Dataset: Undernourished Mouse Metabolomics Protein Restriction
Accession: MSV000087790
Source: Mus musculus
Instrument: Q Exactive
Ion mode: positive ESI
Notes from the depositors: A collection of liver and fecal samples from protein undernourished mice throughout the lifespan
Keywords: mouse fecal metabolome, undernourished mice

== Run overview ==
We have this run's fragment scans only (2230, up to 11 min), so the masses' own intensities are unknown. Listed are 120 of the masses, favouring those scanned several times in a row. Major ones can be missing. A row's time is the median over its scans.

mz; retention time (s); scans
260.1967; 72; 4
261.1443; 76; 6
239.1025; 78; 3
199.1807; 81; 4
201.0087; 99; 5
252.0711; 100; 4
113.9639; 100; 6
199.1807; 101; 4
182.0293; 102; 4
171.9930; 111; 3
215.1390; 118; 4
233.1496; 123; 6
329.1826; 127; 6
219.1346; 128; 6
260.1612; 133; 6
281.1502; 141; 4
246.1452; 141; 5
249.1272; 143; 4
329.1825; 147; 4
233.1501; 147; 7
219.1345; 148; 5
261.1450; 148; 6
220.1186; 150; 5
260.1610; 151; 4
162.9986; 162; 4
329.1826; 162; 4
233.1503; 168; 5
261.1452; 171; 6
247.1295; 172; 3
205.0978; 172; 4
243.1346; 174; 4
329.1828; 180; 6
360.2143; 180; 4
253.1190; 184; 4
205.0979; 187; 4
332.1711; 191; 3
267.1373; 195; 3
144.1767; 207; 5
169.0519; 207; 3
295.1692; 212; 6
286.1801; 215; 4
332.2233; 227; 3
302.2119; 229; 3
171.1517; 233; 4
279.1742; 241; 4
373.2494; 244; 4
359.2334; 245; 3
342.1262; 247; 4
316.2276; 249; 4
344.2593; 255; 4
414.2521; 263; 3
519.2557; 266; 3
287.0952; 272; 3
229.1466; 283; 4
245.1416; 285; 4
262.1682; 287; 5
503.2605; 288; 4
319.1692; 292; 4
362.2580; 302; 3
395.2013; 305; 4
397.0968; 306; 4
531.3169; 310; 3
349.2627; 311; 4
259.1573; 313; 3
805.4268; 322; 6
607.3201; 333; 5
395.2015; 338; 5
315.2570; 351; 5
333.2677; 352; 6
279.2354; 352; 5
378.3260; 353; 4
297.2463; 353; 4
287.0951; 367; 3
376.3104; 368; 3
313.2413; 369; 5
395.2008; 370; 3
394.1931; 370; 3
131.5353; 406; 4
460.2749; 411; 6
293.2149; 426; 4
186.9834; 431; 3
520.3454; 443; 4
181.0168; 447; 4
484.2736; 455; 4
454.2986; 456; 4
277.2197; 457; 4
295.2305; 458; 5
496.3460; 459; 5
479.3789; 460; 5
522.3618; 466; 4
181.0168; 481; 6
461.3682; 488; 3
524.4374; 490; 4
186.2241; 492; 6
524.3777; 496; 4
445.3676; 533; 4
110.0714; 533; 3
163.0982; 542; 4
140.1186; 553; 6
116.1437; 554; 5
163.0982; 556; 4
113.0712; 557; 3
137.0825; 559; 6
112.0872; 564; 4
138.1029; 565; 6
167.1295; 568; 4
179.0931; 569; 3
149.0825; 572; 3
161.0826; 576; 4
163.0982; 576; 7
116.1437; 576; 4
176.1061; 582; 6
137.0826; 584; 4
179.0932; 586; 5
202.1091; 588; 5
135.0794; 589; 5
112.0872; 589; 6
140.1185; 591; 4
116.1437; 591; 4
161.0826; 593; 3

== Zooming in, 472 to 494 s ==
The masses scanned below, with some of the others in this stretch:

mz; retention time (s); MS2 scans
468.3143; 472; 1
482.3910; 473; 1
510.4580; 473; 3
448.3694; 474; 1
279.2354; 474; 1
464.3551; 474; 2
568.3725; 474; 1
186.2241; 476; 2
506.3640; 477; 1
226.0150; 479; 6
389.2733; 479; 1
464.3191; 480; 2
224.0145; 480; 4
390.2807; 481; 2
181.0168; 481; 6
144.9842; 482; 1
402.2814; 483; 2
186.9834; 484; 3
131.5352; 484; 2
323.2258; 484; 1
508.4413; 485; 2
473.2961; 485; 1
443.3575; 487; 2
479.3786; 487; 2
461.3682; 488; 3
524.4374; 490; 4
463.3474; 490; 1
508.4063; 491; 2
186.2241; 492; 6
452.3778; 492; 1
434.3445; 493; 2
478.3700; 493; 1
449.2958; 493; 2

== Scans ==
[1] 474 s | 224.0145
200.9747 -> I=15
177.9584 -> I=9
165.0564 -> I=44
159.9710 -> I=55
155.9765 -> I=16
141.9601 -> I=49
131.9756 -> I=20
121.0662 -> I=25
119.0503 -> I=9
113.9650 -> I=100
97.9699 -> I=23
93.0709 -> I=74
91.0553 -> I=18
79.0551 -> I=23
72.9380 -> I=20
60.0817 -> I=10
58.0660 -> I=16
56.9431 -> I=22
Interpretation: Reads as inorganic or metal-containing ion. This scan alone may not settle the call. Estimated probability 0.69.

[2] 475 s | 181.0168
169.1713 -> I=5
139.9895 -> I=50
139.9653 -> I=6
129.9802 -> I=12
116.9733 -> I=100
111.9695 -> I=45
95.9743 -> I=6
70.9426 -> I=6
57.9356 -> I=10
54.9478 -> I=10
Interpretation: Reads as inorganic or metal-containing ion. Estimated probability 0.80.

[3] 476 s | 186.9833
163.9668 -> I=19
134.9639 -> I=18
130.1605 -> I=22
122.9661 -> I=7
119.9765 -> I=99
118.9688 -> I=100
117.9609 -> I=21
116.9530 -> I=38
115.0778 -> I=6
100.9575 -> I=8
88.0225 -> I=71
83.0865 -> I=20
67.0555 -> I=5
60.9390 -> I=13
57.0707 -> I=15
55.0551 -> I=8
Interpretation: Reads as inorganic or metal-containing ion. Estimated probability 0.80.

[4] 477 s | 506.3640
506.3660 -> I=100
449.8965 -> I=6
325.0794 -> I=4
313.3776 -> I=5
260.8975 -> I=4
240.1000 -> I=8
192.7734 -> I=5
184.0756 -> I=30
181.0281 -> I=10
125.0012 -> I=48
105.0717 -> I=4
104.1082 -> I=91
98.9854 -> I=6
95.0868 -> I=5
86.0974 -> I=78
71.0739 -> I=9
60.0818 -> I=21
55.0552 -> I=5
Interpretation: [M+H]+ of C26H52NO6P. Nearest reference: LPC O-18:2; the fit is partial.
Annotated peaks: 506.3660 C26H53NO6P+ precursor; 184.0756 C12H10NO+; 125.0012 C2H6O4P+; 104.1082 C5H14NO+; 98.9854 H4O4P+; 95.0868 C7H11+; 86.0974 C5H12N+

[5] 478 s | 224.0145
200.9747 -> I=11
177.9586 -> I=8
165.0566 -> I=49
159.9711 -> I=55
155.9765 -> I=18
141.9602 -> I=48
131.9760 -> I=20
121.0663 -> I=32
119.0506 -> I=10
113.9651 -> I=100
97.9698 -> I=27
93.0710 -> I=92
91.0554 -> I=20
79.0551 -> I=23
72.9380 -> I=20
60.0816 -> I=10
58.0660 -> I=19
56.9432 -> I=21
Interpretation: Reads as inorganic or metal-containing ion. This scan alone may not settle the call. Estimated probability 0.69.

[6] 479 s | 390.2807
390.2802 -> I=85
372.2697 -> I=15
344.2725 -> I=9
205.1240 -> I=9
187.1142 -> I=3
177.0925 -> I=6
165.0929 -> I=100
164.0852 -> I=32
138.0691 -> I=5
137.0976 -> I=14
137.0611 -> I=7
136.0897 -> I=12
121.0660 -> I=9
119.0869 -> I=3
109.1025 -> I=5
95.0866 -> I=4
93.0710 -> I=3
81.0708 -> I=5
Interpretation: Precursor loses H2O to 372.2697. Small ions: 137.0976 C9H13O+, 109.1025 C8H13+.

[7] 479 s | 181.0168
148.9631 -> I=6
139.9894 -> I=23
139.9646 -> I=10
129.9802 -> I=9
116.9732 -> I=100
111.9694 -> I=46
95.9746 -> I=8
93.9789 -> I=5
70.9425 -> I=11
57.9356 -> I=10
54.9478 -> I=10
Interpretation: Reads as inorganic or metal-containing ion. Estimated probability 0.80.

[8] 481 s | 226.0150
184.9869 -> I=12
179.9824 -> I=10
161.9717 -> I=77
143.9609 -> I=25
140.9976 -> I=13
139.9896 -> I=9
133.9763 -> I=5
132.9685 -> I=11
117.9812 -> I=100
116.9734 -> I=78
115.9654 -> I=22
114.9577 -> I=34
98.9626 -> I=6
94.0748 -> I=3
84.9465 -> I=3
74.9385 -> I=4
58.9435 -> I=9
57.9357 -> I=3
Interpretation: Reads as inorganic or metal-containing ion. Estimated probability 0.80.

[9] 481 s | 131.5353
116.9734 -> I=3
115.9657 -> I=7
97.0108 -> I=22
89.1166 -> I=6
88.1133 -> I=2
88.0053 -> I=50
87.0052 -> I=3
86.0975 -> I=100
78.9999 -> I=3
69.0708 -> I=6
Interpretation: No confident match or formula.

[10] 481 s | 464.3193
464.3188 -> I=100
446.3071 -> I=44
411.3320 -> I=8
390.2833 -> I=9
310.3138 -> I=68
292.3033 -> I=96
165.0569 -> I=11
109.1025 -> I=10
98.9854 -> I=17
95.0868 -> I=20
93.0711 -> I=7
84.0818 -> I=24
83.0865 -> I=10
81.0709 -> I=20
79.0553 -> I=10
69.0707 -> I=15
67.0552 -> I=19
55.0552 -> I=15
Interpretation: Ion C23H47NO6P+, likely [M+H]+ of C23H46NO6P; structure open. Estimated probability 0.95.
Annotated peaks: 464.3188 C23H47NO6P+ precursor; 446.3071 C23H45NO5P+ (loss of H2O); 109.1025 C8H13+; 98.9854 H4O4P+; 95.0868 C7H11+; 93.0711 C7H9+; 84.0818 C5H10N+; 83.0865 C6H11+; 81.0709 C6H9+; 79.0553 C6H7+; 69.0707 C5H9+; 67.0552 C5H7+; 55.0552 C4H7+
Candidates for C23H46NO6P [M+H]+, with the chance of each: CCCCCC=CCC=CCCCCCCCCNCCOP(=O)(O)OCC(O)CO (in silico), p=13%; something else, p=87%

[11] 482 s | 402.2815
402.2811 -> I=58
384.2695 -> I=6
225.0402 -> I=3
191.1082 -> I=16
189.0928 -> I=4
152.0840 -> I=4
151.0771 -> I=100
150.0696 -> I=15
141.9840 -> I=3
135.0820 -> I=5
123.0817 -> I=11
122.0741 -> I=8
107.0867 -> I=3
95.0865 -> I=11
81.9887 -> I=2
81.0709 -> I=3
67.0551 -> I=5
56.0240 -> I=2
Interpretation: Small ions: 123.0817 C8H11O+, 95.0865 C7H11+. Formula candidates: C20H40N3O3S+, score 0.10.

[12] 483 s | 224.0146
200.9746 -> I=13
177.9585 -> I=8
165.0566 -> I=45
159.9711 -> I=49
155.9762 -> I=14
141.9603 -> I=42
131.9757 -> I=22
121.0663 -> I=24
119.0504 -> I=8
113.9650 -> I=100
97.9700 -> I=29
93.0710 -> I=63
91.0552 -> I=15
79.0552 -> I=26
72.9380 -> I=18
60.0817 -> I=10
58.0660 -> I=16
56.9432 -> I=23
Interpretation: Unknown.

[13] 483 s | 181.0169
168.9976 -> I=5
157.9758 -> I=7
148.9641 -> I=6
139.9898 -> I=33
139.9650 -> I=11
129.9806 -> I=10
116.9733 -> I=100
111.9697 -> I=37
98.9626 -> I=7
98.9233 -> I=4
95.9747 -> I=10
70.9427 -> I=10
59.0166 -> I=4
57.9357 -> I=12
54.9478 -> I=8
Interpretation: Reads as inorganic or metal-containing ion. Estimated probability 0.80.

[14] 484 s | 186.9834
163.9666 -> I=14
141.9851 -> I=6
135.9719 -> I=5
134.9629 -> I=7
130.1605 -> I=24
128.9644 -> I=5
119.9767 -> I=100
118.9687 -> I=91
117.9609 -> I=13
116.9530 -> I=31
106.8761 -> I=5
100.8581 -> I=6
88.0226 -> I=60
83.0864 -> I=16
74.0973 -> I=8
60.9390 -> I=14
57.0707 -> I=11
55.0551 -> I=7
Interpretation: Reads as inorganic or metal-containing ion. Estimated probability 0.80.

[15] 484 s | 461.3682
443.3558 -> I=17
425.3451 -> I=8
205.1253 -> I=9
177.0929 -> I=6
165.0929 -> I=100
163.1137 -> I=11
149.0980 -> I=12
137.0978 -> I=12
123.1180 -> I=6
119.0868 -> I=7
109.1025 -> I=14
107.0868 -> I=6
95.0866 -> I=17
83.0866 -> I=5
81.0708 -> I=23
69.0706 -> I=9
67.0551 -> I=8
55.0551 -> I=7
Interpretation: Composition C29H49O4+; not identified further. This scan alone may not settle the call. Some main peaks are unassigned, so the spectrum may be mixed.

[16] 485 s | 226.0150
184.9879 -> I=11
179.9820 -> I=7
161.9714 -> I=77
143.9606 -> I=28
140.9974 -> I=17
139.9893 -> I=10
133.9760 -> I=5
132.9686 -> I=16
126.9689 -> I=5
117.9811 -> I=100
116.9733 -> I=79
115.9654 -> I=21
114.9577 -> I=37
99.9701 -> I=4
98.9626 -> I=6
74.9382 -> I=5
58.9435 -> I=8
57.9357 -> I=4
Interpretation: Reads as inorganic or metal-containing ion. Estimated probability 0.80.

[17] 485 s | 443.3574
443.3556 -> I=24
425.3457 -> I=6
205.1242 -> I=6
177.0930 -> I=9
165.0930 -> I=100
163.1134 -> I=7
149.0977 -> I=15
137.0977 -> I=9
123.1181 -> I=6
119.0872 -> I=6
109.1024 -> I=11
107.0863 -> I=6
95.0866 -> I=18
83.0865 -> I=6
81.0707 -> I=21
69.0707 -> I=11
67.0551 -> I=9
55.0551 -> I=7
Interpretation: Composition C29H47O3+; not identified further. This scan alone may not settle the call.

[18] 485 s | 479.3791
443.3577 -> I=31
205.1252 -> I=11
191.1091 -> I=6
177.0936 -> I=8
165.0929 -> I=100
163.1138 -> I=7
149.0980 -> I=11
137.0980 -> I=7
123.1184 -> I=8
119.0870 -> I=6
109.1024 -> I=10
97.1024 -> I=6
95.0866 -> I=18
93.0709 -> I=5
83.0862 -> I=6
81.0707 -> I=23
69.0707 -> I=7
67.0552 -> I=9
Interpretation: Composition C29H51O5+; not identified further. Some main peaks are unassigned, so the spectrum may be mixed.

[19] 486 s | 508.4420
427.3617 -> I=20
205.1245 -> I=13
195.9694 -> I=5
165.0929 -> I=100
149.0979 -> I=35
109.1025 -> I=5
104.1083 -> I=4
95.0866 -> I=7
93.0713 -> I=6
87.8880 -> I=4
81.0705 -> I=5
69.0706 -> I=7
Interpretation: Composition C31H58NO4+; not identified further. This scan alone may not settle the call. Some main peaks are unassigned, so the spectrum may be mixed.

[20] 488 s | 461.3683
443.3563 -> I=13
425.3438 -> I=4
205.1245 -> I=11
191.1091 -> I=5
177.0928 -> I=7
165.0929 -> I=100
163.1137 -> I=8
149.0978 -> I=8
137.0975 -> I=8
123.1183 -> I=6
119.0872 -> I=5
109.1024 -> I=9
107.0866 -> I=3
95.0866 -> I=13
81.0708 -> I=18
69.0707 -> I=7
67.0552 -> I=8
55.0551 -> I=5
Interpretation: Composition C29H49O4+; not identified further. Some main peaks are unassigned, so the spectrum may be mixed.

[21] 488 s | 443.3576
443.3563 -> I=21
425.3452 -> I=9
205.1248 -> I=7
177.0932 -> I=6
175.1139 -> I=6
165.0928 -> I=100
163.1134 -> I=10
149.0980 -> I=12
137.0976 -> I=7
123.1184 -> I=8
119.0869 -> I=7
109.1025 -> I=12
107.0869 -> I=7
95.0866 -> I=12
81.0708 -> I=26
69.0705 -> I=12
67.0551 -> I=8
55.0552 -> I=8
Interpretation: Composition C29H47O3+; not identified further. This scan alone may not settle the call. Some main peaks are unassigned, so the spectrum may be mixed.

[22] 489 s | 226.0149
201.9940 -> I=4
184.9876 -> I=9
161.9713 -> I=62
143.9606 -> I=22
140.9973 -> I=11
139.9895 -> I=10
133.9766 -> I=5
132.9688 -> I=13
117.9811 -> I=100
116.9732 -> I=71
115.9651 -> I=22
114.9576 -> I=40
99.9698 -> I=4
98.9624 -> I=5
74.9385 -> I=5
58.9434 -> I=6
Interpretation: Reads as inorganic or metal-containing ion. Estimated probability 0.80.

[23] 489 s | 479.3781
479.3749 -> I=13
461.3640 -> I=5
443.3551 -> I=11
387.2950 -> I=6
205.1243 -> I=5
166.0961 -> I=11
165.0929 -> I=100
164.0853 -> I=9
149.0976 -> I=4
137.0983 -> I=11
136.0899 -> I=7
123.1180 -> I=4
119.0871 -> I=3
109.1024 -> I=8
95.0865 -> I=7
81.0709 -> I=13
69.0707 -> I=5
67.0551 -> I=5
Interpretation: Tentative composition C29H51O5+. This scan alone may not settle the call. Some main peaks are unassigned, so the spectrum may be mixed.

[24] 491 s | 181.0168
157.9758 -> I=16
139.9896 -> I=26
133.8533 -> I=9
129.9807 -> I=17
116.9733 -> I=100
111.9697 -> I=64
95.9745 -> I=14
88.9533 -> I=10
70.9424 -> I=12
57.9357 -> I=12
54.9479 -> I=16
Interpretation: Reads as inorganic or metal-containing ion. Estimated probability 0.80.

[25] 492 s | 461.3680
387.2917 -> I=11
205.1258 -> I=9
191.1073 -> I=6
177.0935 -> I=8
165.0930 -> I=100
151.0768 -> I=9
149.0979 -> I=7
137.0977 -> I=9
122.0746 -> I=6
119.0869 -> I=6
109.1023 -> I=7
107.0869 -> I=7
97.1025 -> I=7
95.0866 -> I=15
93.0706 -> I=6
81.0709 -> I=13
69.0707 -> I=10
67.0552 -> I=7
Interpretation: Composition C29H49O4+; not identified further. This scan alone may not settle the call. Some main peaks are unassigned, so the spectrum may be mixed.

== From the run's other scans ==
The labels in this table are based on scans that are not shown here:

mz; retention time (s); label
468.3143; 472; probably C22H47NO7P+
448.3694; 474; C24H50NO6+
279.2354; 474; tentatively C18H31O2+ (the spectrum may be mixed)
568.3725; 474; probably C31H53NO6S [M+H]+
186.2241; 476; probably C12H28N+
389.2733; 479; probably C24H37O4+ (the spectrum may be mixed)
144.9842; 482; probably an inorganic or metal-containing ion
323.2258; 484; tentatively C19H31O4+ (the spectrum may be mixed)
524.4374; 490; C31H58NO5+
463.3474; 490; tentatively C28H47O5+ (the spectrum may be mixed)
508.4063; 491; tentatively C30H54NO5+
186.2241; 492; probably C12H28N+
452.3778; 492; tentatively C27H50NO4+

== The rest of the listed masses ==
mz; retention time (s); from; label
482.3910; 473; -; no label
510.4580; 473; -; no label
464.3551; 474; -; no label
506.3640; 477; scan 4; tentatively LPC O-18:2 or an isomer, C26H52NO6P [M+H]+
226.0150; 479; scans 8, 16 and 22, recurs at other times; probably an inorganic or metal-containing ion (perhaps background, or a peak's tail)
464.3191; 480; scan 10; probably C23H46NO6P [M+H]+
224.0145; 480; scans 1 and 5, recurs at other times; probably an inorganic or metal-containing ion (perhaps background, or a peak's tail)
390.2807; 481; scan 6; no label
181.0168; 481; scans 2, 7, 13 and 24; probably an inorganic or metal-containing ion
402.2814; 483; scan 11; no label
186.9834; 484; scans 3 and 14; probably an inorganic or metal-containing ion
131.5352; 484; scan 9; no label
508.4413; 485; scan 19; probably C31H58NO4+ (the spectrum may be mixed)
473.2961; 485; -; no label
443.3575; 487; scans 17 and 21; probably C29H47O3+
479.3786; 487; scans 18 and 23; probably C29H51O5+ (the spectrum may be mixed)
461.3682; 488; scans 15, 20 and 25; probably C29H49O4+ (the spectrum may be mixed)
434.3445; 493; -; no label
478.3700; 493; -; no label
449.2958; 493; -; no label